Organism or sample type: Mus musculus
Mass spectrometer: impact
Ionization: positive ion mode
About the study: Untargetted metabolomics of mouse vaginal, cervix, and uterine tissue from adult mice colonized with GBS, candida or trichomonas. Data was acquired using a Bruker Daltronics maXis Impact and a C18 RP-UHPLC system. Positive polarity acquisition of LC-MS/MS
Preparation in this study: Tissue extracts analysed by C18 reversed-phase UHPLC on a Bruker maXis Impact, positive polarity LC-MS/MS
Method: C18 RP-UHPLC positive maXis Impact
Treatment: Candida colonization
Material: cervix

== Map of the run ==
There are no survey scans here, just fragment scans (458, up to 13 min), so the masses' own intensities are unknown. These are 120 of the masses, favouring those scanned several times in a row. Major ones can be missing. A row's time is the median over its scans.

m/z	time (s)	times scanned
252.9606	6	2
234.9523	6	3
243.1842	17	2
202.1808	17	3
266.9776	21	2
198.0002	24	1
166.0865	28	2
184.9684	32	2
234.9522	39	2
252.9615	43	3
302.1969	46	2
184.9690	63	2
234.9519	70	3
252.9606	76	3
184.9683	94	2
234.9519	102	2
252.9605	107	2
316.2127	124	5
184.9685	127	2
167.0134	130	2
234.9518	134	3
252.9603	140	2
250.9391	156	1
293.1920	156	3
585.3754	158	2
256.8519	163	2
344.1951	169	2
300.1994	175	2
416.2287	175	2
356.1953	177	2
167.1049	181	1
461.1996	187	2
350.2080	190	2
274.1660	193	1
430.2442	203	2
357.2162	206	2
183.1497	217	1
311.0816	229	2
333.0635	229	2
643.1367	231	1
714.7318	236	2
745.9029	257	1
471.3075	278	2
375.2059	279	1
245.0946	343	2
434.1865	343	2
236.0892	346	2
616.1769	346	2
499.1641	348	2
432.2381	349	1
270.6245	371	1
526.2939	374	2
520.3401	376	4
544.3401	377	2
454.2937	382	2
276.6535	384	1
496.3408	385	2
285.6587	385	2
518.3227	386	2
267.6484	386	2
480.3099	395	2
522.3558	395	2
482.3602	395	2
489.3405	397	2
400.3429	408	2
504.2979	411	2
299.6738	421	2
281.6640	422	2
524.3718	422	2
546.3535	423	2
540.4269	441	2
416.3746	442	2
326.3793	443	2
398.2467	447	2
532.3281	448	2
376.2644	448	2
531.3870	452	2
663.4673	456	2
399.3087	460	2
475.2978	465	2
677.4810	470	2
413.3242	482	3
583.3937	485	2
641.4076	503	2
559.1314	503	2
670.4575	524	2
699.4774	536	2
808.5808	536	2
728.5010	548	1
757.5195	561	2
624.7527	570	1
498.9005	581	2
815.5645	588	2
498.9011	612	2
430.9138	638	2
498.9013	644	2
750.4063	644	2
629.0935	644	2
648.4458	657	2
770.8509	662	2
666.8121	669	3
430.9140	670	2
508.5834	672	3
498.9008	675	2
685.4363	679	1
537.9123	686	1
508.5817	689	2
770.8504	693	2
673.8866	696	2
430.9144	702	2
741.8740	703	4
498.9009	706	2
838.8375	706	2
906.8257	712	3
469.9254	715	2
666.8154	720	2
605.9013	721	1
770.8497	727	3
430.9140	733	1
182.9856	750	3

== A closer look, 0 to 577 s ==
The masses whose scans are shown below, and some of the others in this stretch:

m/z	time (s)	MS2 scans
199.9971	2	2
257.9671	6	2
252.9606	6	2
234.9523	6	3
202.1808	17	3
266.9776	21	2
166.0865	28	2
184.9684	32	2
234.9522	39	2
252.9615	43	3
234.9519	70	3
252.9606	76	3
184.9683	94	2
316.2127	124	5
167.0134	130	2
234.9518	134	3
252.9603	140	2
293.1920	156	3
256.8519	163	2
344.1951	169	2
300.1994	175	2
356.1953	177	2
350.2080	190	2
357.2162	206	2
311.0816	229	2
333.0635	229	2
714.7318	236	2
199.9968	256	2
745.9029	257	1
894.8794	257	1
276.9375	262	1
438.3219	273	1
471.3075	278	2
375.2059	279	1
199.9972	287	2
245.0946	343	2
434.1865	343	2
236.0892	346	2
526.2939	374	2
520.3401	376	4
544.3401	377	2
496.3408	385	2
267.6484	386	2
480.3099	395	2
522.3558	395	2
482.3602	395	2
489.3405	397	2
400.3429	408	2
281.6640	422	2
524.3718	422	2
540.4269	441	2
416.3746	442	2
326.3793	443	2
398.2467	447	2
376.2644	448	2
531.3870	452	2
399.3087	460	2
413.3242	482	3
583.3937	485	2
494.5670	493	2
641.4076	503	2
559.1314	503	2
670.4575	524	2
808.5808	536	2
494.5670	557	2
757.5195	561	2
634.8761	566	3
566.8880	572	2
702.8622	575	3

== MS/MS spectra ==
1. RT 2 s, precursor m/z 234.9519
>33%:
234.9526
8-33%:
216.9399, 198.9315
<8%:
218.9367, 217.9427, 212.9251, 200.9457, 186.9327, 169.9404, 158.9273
Reads as inorganic or metal-containing ion.

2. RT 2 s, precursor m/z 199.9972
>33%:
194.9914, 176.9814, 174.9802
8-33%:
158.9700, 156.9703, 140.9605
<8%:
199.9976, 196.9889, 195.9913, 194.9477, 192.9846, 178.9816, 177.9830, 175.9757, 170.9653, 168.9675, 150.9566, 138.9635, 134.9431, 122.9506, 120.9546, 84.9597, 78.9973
Reads as inorganic or metal-containing ion.

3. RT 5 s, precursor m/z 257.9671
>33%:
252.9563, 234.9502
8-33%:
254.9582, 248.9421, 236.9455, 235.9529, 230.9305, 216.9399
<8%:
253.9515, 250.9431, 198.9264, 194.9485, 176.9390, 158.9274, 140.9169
Reads as inorganic or metal-containing ion.

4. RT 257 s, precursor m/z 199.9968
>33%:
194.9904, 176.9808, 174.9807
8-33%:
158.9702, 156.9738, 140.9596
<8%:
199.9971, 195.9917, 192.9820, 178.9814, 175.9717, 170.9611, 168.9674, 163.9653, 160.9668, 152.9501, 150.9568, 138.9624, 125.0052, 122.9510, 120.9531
Reads as inorganic or metal-containing ion.

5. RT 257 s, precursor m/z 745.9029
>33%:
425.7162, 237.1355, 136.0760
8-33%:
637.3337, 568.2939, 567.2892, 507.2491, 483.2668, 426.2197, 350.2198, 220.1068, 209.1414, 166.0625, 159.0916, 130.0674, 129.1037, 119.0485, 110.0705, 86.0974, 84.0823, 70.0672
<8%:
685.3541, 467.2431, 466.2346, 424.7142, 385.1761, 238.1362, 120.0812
Small ions: 159.0916 C10H11N2+, 120.0812 C8H10N+, 86.0974 C5H12N+. Possible markers: 159.0916 (tryptophan immonium). No formula scored well. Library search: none.

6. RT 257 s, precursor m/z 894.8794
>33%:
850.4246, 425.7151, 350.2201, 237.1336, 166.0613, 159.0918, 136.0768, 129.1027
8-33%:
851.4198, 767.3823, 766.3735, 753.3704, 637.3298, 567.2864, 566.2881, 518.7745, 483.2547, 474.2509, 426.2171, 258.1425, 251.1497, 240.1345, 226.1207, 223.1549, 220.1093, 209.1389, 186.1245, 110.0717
Small ions: 159.0918 C10H11N2+, 136.0768 C8H10NO+. Possible markers: 159.0918 (tryptophan immonium), 136.0768 (tyrosine immonium). No formula scored well. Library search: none.

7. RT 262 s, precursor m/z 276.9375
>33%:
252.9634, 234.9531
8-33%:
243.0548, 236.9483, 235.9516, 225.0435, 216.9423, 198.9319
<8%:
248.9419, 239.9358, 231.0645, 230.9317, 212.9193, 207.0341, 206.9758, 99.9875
Reads as inorganic or metal-containing ion.

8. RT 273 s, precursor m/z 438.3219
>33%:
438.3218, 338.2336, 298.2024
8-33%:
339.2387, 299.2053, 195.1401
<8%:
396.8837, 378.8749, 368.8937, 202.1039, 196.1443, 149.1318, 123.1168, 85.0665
Candidate ion formulas, none certain: C25H44NO5+ 0.68. Under C25H44NO5+: assigned ions: 338.2336 C19H32NO4+, 298.2024 C16H28NO4+. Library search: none.

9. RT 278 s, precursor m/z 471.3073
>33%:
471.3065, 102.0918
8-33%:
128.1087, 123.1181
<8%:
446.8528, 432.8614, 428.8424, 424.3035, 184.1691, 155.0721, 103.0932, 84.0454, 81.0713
Tentative composition C24H43N2O7+. A better scan would help confirm this.
Fragment ions: 102.0918: C5H12NO+ | 123.1181: C9H15+ | 184.1691: C11H22NO+ | 471.3065: C24H43N2O7+ (precursor)

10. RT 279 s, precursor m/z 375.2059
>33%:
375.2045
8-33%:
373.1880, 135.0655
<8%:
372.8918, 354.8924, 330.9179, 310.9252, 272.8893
Tentative composition C24H27N2O2+. A better scan would help confirm this.

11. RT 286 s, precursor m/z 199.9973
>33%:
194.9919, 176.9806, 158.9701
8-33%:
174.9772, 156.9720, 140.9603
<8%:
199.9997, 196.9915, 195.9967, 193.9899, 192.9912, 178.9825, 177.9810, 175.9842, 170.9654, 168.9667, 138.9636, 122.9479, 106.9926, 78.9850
Reads as inorganic or metal-containing ion.

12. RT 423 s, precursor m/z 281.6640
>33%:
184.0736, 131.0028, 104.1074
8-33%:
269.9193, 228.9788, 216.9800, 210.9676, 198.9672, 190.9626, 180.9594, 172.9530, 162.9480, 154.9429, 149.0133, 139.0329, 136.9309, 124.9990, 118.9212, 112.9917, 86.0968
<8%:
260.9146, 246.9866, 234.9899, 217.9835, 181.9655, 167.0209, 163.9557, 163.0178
Reads as inorganic or metal-containing ion. A better scan would help confirm this.

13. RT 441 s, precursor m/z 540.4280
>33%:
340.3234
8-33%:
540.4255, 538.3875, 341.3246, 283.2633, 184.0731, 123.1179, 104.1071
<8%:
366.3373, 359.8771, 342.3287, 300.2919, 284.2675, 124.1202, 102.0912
Ion C31H58NO6+, likely [M+H]+ of C31H57NO6; structure open. Class: Fatty Acyls. A better scan would help confirm this.
Candidates for C31H57NO6 [M+H]+, with the chance of each: CCCCCCCCCCCCCCCC(=O)OCCN1C(C)(C)CC(OC(=O)CCC(=O)O)CC1(C)C (in silico) 0.18 | none of these 0.82
Fragment ions: 102.0912: C5H12NO+ | 104.1071: C5H14NO+ | 123.1179: C9H15+ | 283.2633: C18H35O2+ | 300.2919: C18H38NO2+ | 340.3234: C21H42NO2+ | 366.3373: C23H44NO2+ loss of C8H14O4 | 540.4255: C31H58NO6+ (precursor)

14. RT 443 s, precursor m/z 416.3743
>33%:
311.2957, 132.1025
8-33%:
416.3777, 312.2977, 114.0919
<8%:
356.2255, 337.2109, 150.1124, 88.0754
Tentatively CCCCCCCCCCCCCCCCCC(=O)OCCN(CCO)CCO or a related isomer (C24H49NO4, [M+H]+).
Fragment ions: 88.0754: C4H10NO+ | 114.0919: C6H12NO+ | 132.1025: C6H14NO2+ | 150.1124: C6H16NO3+ | 311.2957: C20H39O2+ loss of C4H11NO2 | 416.3777: C24H50NO4+ (precursor)

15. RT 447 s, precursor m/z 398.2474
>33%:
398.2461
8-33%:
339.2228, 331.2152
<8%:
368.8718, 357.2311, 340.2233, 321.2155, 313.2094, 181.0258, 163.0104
Composition C26H33NNaO+; not identified further. Another ion of the same compound would help confirm this.

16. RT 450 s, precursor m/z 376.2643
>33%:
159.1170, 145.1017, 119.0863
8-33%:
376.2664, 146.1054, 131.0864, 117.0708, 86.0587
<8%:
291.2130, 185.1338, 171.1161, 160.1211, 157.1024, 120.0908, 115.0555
Tentative composition C26H34NO+.
Fragment ions: 117.0708: C9H9+ | 119.0863: C9H11+ | 131.0864: C10H11+ | 145.1017: C11H13+ | 159.1170: C12H15+ | 171.1161: C13H15+ | 185.1338: C14H17+ loss of C12H17NO | 376.2664: C26H34NO+ (precursor)

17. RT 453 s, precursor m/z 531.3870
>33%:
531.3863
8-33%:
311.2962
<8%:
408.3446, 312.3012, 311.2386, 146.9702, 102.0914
Ion C27H56NaO8+, likely [M+Na]+ of C27H56O8; structure open. Another ion of the same compound would help confirm this.
Fragment ions: 311.2962: C20H39O2+ | 531.3863: C27H56NaO8+ (precursor)

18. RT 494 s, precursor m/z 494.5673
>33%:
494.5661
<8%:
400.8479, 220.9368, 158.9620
Tentative composition C34H72N+.

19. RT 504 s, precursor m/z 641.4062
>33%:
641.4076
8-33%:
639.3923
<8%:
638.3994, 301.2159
Tentative composition C36H58NaO8+. A better scan would help confirm this.

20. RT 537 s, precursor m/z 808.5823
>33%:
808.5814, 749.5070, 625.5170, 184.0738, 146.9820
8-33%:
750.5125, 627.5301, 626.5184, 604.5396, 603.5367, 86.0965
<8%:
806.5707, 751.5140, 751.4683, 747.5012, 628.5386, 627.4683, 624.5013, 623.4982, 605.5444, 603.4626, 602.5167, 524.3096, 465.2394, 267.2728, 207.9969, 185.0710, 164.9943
Tentative composition C46H81NO8P+. What was isolated is the M+2 isotope of that ion.

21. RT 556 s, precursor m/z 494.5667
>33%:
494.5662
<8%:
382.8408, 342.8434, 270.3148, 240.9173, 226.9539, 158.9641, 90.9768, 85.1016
Reads as inorganic or metal-containing ion.

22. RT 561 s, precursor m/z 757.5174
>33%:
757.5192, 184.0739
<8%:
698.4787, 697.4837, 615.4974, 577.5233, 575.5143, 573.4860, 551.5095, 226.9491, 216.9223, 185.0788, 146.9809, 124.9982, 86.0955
Tentatively the lipid PS O-34:5 (C40H70NO9P, [M+NH4]+). A better scan would help confirm this.
Fragment ions: 184.0739: C5H15NO4P+ | 757.5192: C40H74N2O9P+ (precursor)

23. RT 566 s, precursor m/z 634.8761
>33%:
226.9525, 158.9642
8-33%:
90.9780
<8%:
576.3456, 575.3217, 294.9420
Reads as salt cluster ion.

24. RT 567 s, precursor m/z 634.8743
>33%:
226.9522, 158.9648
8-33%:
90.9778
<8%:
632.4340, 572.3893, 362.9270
Reads as salt cluster ion.

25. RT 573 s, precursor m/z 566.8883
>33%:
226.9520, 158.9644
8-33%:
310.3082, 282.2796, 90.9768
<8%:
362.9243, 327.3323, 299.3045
Reads as salt cluster ion.

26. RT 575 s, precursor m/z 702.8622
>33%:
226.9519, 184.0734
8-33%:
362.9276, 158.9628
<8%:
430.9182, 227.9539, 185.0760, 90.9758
Reads as salt cluster ion. A better scan would help confirm this.

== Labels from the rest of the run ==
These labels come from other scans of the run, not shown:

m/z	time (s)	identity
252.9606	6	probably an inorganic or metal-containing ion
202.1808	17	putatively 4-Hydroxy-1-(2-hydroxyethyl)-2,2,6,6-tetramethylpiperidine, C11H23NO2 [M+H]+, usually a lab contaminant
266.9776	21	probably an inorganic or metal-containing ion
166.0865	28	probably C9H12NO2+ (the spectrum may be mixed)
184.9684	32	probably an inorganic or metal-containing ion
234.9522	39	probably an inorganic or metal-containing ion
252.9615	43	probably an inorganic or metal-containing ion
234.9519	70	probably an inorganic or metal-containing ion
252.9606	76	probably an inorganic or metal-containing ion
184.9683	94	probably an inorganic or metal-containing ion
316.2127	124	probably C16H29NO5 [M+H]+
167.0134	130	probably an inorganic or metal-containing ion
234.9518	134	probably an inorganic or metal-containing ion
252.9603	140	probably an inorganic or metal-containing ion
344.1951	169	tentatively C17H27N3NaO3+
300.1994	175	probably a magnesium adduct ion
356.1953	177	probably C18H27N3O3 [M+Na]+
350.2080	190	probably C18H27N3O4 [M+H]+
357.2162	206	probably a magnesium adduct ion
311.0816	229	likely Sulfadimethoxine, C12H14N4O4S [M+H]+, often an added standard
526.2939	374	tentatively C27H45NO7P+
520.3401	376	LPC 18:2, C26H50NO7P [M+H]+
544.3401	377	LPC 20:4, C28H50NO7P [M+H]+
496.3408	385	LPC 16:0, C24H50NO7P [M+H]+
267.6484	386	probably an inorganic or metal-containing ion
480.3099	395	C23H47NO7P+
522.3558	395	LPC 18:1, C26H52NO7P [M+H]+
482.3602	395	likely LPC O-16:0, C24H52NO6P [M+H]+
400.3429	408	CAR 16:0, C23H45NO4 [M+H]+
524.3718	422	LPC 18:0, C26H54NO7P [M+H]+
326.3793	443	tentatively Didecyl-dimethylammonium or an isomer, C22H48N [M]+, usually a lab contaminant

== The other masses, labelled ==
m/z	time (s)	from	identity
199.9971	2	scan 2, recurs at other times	probably an inorganic or metal-containing ion (perhaps background, or a peak's tail)
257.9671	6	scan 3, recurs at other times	probably an inorganic or metal-containing ion (perhaps background, or a peak's tail)
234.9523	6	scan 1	probably an inorganic or metal-containing ion
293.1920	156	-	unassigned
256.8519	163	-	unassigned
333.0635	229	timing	probably [M+Na]+ of the molecule that gives 311.0816 (likely Sulfadimethoxine), often an added standard
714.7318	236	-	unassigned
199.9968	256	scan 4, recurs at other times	probably an inorganic or metal-containing ion (perhaps background, or a peak's tail)
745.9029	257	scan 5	unassigned
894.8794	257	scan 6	unassigned
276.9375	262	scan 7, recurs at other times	probably an inorganic or metal-containing ion (perhaps background, or a peak's tail)
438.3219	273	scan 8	unassigned
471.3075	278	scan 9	tentatively C24H43N2O7+
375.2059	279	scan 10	tentatively C24H27N2O2+
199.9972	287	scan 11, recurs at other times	probably an inorganic or metal-containing ion (perhaps background, or a peak's tail)
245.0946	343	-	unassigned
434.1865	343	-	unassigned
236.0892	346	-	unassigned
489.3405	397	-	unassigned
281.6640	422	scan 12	probably an inorganic or metal-containing ion
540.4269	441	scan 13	probably C31H57NO6 [M+H]+
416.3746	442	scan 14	tentatively CCCCCCCCCCCCCCCCCC(=O)OCCN(CCO)CCO or an isomer, C24H49NO4 [M+H]+, usually a lab contaminant
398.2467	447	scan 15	probably C26H33NNaO+
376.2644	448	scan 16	tentatively C26H34NO+
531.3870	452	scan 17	probably C27H56O8 [M+Na]+
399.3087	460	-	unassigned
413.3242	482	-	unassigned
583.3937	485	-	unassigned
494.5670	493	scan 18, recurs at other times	tentatively C34H72N+ (perhaps background, or a peak's tail)
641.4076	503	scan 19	tentatively C36H58NaO8+
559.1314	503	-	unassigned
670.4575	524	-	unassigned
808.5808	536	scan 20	perhaps an isotope peak of C46H81NO8P+
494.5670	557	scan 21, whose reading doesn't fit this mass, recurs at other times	unassigned (perhaps background, or a peak's tail)
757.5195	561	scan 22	tentatively PS O-34:5, C40H70NO9P [M+NH4]+
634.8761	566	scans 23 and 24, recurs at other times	probably a salt cluster ion (perhaps background, or a peak's tail)
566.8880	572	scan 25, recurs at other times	probably a salt cluster ion (perhaps background, or a peak's tail)
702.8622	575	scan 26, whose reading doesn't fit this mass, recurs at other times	unassigned (perhaps background, or a peak's tail)

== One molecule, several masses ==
- At 229 s, 2 masses probably come from one molecule, likely Sulfadimethoxine (C12H14N4O4S), often an added standard: 311.0816 [M+H]+ and 333.0635 [M+Na]+.